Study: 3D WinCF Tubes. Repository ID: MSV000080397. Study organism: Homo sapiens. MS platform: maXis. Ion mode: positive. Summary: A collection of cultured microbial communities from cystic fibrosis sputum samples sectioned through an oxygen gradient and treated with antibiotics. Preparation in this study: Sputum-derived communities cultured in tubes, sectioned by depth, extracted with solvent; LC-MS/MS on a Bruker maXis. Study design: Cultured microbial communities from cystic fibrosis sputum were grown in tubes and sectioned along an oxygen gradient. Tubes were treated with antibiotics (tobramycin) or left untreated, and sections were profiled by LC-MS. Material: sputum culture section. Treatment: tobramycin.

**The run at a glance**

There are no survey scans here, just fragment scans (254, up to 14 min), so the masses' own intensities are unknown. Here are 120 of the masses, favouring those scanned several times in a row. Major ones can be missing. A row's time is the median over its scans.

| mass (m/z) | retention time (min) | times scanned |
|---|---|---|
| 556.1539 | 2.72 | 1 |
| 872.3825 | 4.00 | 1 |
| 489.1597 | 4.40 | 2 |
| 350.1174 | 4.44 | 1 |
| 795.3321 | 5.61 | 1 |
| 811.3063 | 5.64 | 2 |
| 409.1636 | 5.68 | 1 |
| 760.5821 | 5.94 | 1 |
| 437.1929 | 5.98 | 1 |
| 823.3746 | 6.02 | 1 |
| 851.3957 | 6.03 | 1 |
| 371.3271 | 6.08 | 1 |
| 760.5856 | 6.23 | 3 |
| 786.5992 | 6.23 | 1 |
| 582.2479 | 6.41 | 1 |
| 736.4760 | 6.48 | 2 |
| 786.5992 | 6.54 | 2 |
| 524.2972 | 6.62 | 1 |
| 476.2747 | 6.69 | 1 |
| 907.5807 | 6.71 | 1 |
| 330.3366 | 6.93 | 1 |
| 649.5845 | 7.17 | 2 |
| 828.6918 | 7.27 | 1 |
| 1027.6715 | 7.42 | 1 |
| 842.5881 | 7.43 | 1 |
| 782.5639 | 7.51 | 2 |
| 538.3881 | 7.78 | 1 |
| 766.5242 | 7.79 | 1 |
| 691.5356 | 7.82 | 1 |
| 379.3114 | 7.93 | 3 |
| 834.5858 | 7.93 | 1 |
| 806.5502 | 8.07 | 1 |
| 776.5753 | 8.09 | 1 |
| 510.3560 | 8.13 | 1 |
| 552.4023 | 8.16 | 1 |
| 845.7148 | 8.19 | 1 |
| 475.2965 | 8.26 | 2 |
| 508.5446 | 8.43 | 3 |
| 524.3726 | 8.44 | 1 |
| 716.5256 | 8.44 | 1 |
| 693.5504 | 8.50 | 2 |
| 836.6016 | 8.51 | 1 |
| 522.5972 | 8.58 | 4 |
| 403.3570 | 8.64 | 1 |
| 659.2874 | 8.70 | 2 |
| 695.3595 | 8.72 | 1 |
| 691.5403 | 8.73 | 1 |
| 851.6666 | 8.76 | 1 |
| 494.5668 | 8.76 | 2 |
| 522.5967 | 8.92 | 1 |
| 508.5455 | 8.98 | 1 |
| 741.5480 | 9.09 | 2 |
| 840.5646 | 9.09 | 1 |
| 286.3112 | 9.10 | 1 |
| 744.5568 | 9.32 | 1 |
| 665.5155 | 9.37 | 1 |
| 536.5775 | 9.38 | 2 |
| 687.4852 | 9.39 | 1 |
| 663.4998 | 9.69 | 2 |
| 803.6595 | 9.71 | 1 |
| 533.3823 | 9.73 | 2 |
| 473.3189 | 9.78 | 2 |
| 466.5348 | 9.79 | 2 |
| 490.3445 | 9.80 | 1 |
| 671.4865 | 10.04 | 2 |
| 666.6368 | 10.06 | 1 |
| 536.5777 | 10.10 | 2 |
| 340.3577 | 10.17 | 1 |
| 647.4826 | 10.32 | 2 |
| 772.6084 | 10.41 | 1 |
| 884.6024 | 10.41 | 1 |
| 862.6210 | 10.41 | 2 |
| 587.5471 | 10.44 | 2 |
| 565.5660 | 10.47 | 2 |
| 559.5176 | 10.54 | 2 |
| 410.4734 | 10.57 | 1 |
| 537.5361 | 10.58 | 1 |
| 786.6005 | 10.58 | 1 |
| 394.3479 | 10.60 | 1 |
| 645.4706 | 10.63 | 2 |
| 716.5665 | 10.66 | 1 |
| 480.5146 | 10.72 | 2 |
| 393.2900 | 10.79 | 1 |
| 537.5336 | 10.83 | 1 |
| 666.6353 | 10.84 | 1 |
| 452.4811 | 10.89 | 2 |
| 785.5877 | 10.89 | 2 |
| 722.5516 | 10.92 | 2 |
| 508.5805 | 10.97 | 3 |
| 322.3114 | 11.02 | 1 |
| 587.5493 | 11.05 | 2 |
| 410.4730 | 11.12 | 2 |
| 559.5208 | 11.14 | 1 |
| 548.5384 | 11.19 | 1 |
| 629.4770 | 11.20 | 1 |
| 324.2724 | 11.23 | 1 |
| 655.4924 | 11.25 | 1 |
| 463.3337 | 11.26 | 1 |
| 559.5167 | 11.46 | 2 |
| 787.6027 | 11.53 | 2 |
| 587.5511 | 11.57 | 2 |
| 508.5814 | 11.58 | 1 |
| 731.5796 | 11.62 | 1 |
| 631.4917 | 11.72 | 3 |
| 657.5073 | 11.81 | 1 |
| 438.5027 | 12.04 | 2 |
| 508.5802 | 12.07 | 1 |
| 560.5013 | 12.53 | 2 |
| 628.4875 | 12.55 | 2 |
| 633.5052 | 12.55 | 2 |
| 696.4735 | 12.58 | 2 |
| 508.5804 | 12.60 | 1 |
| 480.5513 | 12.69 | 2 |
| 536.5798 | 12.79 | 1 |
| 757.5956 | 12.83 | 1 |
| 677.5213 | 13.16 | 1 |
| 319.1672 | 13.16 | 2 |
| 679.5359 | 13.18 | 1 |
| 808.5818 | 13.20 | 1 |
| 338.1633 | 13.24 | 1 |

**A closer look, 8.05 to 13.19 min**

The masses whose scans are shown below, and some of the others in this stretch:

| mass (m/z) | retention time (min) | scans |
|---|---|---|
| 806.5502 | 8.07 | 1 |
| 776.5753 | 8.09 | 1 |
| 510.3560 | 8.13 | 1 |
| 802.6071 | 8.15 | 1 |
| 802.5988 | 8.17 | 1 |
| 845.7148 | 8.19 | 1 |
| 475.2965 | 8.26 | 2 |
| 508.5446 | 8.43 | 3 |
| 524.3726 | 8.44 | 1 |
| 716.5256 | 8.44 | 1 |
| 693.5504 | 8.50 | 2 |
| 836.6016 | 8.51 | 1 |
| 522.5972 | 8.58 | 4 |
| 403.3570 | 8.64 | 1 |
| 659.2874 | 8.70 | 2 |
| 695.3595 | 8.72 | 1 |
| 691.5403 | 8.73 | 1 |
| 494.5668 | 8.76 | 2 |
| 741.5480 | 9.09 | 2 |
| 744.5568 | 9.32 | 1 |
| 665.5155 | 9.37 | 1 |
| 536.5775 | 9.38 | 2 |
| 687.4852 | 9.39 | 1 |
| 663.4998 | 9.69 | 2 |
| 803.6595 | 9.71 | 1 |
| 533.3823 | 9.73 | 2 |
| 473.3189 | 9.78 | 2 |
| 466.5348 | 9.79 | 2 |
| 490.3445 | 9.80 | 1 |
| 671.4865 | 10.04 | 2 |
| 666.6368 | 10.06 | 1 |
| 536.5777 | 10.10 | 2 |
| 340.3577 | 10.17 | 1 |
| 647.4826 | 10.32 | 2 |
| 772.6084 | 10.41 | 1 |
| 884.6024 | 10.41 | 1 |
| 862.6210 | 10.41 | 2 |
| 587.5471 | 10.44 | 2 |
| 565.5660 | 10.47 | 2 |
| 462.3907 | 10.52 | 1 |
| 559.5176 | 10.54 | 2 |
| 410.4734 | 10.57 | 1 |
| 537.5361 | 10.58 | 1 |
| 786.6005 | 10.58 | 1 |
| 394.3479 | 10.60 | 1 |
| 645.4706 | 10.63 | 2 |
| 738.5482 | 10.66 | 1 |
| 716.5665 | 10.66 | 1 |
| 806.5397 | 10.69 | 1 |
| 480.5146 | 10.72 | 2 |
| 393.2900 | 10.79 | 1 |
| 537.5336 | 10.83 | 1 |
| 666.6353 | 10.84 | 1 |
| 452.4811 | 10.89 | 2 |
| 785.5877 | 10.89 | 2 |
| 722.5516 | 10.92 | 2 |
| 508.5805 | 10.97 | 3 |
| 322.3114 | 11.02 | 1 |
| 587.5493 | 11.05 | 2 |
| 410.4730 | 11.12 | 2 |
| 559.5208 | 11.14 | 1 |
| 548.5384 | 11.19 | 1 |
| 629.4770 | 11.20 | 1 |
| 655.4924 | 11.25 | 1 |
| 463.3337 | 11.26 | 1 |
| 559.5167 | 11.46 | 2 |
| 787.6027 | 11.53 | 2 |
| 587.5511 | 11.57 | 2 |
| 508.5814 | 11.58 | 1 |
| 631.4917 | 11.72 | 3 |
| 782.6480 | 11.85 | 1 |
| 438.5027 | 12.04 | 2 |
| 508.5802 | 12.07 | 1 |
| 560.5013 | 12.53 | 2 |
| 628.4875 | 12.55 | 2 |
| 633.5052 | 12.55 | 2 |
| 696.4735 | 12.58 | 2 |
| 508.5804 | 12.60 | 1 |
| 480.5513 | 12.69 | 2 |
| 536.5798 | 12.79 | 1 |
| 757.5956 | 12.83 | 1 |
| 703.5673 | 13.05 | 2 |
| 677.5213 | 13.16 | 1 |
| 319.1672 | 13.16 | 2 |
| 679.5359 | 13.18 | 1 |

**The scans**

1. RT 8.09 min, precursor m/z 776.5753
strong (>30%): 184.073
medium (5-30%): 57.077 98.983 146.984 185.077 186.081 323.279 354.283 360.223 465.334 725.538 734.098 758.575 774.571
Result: A weak lead: PC 34:1;O, C42H82NO9P, [M+H]+.
Fragment ions:
- 98.983: H4O4P+
- 146.984: C4H4O4P+
- 465.334: C24H50O6P+

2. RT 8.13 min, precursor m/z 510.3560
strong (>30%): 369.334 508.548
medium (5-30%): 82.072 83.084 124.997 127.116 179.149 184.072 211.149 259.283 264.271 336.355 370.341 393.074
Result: Ion formula probably C25H53NO7P+.

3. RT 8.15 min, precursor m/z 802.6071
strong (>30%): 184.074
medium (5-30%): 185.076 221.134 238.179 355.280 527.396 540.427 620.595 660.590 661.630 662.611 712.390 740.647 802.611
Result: Unassigned.

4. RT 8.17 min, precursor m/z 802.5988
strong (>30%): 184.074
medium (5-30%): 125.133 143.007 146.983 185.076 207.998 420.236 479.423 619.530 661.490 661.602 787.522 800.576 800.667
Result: A weak lead: PC 36:2;O, C44H84NO9P, [M+H]+.
Fragment ions:
- 125.133: C9H17+
- 146.983: C4H4O4P+
- 479.423: C27H60O4P+

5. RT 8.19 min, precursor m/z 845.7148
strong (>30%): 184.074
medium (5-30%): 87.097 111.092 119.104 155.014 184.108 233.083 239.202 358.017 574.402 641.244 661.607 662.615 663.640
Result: A weak lead: SM 43:1;O3, C48H97N2O7P, [M+H]+. This scan alone may not settle the call.
Fragment ions:
- 111.092: C6H11N2+
- 184.108: C6H19NO3P+
- 239.202: C15H27O2+
- 662.615: C39H85NO4P+

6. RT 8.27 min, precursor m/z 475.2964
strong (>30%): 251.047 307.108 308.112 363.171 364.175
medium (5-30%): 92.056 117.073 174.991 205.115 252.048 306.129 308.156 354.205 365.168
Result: Ion formula probably C28H44O4P+. This scan alone may not settle the call.

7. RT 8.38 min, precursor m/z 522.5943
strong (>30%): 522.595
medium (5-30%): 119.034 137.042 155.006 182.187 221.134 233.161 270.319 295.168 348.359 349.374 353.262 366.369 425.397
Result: Ion formula probably C36H76N+. This scan alone may not settle the call. Some main peaks are unassigned, so the spectrum may be mixed.

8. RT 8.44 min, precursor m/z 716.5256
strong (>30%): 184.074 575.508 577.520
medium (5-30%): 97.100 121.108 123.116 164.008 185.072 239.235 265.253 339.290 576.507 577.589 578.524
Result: Ion formula probably C39H75NO8P+. Likely class: Glycerophospholipids.
Fragment ions:
- 97.100: C7H13+
- 123.116: C9H15+
- 239.235: C16H31O+
- 265.253: C18H33O+
- 576.507: C33H71NO4P+
- 577.520: C37H69O4+

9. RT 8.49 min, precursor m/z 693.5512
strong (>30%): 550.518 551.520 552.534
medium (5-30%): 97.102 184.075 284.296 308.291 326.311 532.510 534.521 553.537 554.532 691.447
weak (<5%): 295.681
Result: The ion is C37H78N2O7P+. Likely class: Organic phosphoric acids and derivatives.
Fragment ions:
- 97.102: C7H13+
- 284.296: C18H38NO+
- 532.510: C35H66NO2+
- 534.521: C35H68NO2+
- 550.518: C35H68NO3+
- 552.534: C35H70NO3+

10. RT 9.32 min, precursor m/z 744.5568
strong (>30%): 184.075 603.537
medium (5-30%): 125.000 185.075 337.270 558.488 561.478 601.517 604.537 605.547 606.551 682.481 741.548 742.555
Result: Ion formula probably C41H79NO8P+. Likely class: Glycerophospholipids.
Fragment ions:
- 125.000: C2H6O4P+
- 337.270: C21H37O3+
- 558.488: C36H64NO3+
- 601.517: C39H69O4+
- 603.537: C39H71O4+
- 604.537: C35H75NO4P+
- 605.547: C39H73O4+
- 682.481: C38H69NO7P+

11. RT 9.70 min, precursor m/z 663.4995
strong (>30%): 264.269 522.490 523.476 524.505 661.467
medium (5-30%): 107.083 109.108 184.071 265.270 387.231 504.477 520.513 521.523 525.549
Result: Unassigned.

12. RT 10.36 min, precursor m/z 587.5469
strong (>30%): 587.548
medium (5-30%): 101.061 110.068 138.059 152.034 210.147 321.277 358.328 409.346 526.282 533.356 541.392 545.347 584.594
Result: Ion formula probably C36H72N2NaO2+. Another ion of the same compound would help confirm this.

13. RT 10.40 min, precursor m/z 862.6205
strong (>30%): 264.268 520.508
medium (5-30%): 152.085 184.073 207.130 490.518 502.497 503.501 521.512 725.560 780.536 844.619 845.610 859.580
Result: Likely the lipid Hex2Cer 34:1;O2 (C46H87NO13, [M+H]+).
Fragment ions:
- 264.268: C18H34N+
- 502.497: C34H64NO+
- 520.508: C34H66NO2+
- 844.619: C46H86NO12+ loss of H2O

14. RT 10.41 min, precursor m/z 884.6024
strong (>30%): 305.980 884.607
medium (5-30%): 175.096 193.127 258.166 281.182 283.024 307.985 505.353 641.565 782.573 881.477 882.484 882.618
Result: Comes out with scan 13, and the two masses fit one molecule, C46H87NO13, as [M+H]+ there and [M+Na]+ here. Likely the lipid Hex2Cer 34:1;O2 (C46H87NO13, [M+Na]+). Another ion of the same compound would help confirm this.
Fragment ions:
- 175.096: C8H15O4+
- 258.166: C11H25NNaO4+
- 505.353: C28H50NaO6+
- 884.607: precursor

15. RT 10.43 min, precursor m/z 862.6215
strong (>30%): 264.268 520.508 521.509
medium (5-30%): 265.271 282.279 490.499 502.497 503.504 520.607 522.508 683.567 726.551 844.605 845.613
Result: [M+H]+ of C46H87NO13. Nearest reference: Hex2Cer 18:1;O2/16:0; the fit is partial. Compound class: dihexosylceramide.
Fragment ions:
- 264.268: C18H34N+
- 282.279: C18H36NO+
- 490.499: C33H64NO+
- 502.497: C34H64NO+
- 520.508: C34H66NO2+

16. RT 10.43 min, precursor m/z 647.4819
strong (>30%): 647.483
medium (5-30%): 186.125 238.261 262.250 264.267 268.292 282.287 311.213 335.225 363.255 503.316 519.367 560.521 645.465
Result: Unassigned.

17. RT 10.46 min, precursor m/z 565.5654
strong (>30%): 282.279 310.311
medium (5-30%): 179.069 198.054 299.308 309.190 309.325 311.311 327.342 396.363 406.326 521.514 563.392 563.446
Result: [M+H]+ of C36H72N2O2; a weak lead is N-[2-(hexadecanoylamino)ethyl]octadecanamide, CCCCCCCCCCCCCCCCCC(=O)NCCNC(=O)CCCCCCCCCCCCCCC or something close to it. This scan alone may not settle the call.
Fragment ions:
- 282.279: C18H36NO+
- 309.325: C20H41N2+
- 310.311: C20H40NO+

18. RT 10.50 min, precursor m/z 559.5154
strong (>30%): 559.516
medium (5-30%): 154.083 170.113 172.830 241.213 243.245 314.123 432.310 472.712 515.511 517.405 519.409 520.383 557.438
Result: Ion formula probably C34H68N2NaO2+. Another ion of the same compound would help confirm this.

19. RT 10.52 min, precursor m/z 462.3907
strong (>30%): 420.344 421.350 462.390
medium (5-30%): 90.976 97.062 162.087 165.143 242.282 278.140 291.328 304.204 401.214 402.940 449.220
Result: The ion is C27H53NNaO3+. Another ion of the same compound would help confirm this.

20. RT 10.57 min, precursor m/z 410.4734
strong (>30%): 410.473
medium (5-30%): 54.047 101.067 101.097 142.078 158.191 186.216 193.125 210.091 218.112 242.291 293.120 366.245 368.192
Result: Ion formula probably C28H60N+. This scan alone may not settle the call.

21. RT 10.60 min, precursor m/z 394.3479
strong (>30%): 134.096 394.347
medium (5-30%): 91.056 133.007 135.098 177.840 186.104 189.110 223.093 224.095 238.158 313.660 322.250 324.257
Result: The ion is C28H44N+. This scan alone may not settle the call.

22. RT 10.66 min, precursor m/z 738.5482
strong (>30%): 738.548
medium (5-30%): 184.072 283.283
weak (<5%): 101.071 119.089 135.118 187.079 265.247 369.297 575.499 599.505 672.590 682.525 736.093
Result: Small ions: 135.118 C10H15+, 101.071 C4H9N2O+.

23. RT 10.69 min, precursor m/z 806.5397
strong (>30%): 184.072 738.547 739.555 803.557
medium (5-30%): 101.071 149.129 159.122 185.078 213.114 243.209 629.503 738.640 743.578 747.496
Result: Ion formula probably C45H77NO9P+. This spectrum alone may not be enough to confirm it.

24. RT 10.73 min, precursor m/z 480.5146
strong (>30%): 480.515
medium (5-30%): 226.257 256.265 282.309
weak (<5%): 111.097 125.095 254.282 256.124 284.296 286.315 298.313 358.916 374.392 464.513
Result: Ion formula probably C32H66NO+. This scan alone may not settle the call.

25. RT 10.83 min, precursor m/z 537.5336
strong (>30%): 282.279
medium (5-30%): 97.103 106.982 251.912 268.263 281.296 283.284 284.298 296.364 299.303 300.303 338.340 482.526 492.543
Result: Ion formula probably C34H69N2O2+.
Fragment ions:
- 268.263: C17H34NO+
- 281.296: C18H37N2+
- 282.279: C18H36NO+
- 299.303: C18H39N2O+
- 338.340: C22H44NO+
- 482.526: C32H68NO+ loss of C2HNO
Chance of each structure for C34H68N2O2 [M+H]+:
- N-[2-(hexadecanoylamino)ethyl]hexadecanamide, CCCCCCCCCCCCCCCC(=O)NCCNC(=O)CCCCCCCCCCCCCCC (0.20)
- 2-hexyl-N-[2-(2-hexyldecanoylamino)ethyl]decanamide, CCCCCCCCC(CCCCCC)C(=O)NCCNC(=O)C(CCCCCC)CCCCCCCC (0.03)
- not listed (0.77)

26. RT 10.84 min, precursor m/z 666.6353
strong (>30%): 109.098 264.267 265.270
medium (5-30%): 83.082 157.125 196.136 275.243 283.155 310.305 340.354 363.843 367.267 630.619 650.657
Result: Ion formula probably C42H84NO4+.

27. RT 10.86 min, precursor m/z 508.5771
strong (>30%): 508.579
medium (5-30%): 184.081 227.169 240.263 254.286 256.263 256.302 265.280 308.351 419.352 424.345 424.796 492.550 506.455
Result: Ion formula probably C35H74N+. This scan alone may not settle the call.

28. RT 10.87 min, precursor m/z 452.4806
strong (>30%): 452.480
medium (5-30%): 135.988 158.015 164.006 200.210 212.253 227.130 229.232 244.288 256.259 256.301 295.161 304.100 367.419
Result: Ion formula probably C30H62NO+. This scan alone may not settle the call.

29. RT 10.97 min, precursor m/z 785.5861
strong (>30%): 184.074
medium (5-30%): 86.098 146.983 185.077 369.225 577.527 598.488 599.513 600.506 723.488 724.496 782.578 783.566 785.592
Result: Ion formula probably C43H82N2O8P+. This scan alone may not settle the call.
Fragment ions:
- 146.983: C4H4O4P+
- 600.506: C35H71NO4P+

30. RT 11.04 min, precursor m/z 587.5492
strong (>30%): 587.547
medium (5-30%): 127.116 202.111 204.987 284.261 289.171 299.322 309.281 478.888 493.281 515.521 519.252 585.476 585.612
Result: Ion formula probably C36H72N2NaO2+. Another ion of the same compound would help confirm this.

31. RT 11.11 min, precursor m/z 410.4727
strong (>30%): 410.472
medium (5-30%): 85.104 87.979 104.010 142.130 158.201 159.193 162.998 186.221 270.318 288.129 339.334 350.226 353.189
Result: Ion formula probably C28H60N+. This scan alone may not settle the call.

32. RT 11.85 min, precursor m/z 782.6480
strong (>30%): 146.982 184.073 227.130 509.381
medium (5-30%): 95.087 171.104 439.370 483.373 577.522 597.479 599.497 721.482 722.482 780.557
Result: Unassigned.

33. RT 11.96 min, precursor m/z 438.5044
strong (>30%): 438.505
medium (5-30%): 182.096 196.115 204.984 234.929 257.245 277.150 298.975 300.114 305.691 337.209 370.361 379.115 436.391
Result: Ion formula probably C30H64N+. This scan alone may not settle the call.

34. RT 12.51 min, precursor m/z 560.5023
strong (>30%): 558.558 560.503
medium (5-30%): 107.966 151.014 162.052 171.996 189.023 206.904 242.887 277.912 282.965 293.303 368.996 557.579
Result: The ion is C34H67NNaO3+. Another ion of the same compound would help confirm this.

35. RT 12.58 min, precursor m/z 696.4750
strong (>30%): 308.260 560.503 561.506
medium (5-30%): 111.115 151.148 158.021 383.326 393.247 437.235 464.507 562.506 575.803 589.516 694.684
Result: Small ions: 151.148 C11H19+, 111.115 C8H15+.

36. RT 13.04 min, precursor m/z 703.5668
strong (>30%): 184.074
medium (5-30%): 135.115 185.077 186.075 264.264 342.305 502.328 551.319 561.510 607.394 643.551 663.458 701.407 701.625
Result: Unknown.

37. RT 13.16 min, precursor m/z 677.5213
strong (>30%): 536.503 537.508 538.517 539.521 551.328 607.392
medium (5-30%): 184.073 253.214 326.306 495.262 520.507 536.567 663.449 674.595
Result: Precursor loses C2H8NO4P to 536.503.

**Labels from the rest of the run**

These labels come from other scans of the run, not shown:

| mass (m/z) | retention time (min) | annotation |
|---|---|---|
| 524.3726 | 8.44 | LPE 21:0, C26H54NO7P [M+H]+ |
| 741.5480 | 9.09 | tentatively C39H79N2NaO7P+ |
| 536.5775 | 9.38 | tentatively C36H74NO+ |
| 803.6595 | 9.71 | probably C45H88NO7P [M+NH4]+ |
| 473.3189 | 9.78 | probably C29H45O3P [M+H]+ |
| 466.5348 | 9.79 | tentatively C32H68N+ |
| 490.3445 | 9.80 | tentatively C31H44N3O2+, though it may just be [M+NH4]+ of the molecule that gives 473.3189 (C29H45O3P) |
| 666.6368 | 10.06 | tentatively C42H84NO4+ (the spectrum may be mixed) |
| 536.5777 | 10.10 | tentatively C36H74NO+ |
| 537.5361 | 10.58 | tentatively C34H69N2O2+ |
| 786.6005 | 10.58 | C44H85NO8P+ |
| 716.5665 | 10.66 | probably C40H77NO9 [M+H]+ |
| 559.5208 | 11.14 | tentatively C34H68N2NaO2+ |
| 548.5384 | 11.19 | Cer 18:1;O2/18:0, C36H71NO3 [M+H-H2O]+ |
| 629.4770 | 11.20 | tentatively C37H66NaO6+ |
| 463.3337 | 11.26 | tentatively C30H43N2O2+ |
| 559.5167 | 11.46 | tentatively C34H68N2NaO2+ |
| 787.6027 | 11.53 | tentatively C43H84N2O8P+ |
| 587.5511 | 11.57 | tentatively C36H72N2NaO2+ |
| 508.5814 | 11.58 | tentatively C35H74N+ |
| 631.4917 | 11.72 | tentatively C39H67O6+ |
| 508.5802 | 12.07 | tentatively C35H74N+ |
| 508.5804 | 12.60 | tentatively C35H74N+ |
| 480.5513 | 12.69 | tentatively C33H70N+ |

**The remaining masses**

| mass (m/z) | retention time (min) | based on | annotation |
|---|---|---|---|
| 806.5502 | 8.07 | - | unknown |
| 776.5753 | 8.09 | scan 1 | tentatively PC 34:1;O, C42H82NO9P [M+H]+ |
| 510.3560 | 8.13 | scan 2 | tentatively C25H53NO7P+ |
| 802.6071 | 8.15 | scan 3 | unknown |
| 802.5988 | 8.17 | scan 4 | tentatively PC 36:2;O, C44H84NO9P [M+H]+ |
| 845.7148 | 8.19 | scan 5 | tentatively SM 43:1;O3, C48H97N2O7P [M+H]+ |
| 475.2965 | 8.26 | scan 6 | tentatively C28H44O4P+ |
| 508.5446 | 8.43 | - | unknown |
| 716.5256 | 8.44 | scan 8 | tentatively C39H75NO8P+ |
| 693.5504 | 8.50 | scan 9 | C37H78N2O7P+ |
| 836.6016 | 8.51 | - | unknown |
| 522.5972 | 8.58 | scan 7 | tentatively C36H76N+ (the spectrum may be mixed) |
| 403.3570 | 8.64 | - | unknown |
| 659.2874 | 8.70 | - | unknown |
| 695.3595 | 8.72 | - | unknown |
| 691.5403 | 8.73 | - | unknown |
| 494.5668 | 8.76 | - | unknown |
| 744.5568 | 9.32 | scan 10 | tentatively C41H79NO8P+ |
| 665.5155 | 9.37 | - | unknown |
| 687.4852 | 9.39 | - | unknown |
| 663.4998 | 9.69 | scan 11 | unknown |
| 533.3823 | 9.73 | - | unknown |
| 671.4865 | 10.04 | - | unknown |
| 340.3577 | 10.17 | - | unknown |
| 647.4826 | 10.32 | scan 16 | unknown |
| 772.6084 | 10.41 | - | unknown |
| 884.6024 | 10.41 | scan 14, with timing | probably [M+Na]+ of the molecule that gives 862.6210 (likely Hex2Cer 34:1;O2) |
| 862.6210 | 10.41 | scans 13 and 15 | likely Hex2Cer 34:1;O2, C46H87NO13 [M+H]+ |
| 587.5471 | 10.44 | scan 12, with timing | probably [M+Na]+ of the molecule that gives 565.5660 (tentatively N-[2-(hexadecanoylamino)ethyl]octadecanamide or an isomer), usually a lab contaminant |
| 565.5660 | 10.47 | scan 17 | tentatively N-[2-(hexadecanoylamino)ethyl]octadecanamide or an isomer, C36H72N2O2 [M+H]+, usually a lab contaminant |
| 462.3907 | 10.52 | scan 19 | probably C27H53NNaO3+ |
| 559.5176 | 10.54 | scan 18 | tentatively C34H68N2NaO2+ |
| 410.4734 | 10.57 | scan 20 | tentatively C28H60N+ |
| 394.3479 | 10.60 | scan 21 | probably C28H44N+ |
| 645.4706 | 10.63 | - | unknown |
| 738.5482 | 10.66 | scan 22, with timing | probably [M+Na]+ of the molecule that gives 716.5665 (C40H77NO9) |
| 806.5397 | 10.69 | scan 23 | tentatively C45H77NO9P+ |
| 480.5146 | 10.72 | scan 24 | tentatively C32H66NO+ |
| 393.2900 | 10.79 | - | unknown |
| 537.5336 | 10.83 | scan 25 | tentatively C34H69N2O2+ |
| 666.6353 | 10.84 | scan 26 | tentatively C42H84NO4+ |
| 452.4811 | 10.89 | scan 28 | tentatively C30H62NO+ |
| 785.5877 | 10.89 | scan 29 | tentatively C43H82N2O8P+ |
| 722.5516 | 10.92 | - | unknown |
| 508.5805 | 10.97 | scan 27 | tentatively C35H74N+ |
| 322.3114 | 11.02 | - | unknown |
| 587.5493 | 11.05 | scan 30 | tentatively C36H72N2NaO2+ |
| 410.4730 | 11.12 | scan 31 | tentatively C28H60N+ |
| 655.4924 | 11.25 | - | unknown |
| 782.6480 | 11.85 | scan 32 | unknown |
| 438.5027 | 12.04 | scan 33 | tentatively C30H64N+ |
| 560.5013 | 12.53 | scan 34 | probably C34H67NNaO3+ |
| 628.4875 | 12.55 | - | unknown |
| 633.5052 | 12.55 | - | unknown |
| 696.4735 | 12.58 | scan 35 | unknown |
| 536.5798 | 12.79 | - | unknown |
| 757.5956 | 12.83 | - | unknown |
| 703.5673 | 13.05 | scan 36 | unknown |
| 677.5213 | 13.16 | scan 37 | unknown |
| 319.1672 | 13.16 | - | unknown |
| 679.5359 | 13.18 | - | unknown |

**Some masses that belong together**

- At 10.41 min, 2 masses probably come from one molecule, likely Hex2Cer 34:1;O2 (C46H87NO13): 862.6210 [M+H]+ and 884.6024 [M+Na]+.
- At 10.47 min, 2 masses probably come from one molecule, tentatively N-[2-(hexadecanoylamino)ethyl]octadecanamide or an isomer (C36H72N2O2), usually a lab contaminant: 565.5660 [M+H]+ and 587.5471 [M+Na]+.
- At 10.66 min, 2 masses probably come from one molecule, C40H77NO9: 716.5665 [M+H]+ and 738.5482 [M+Na]+.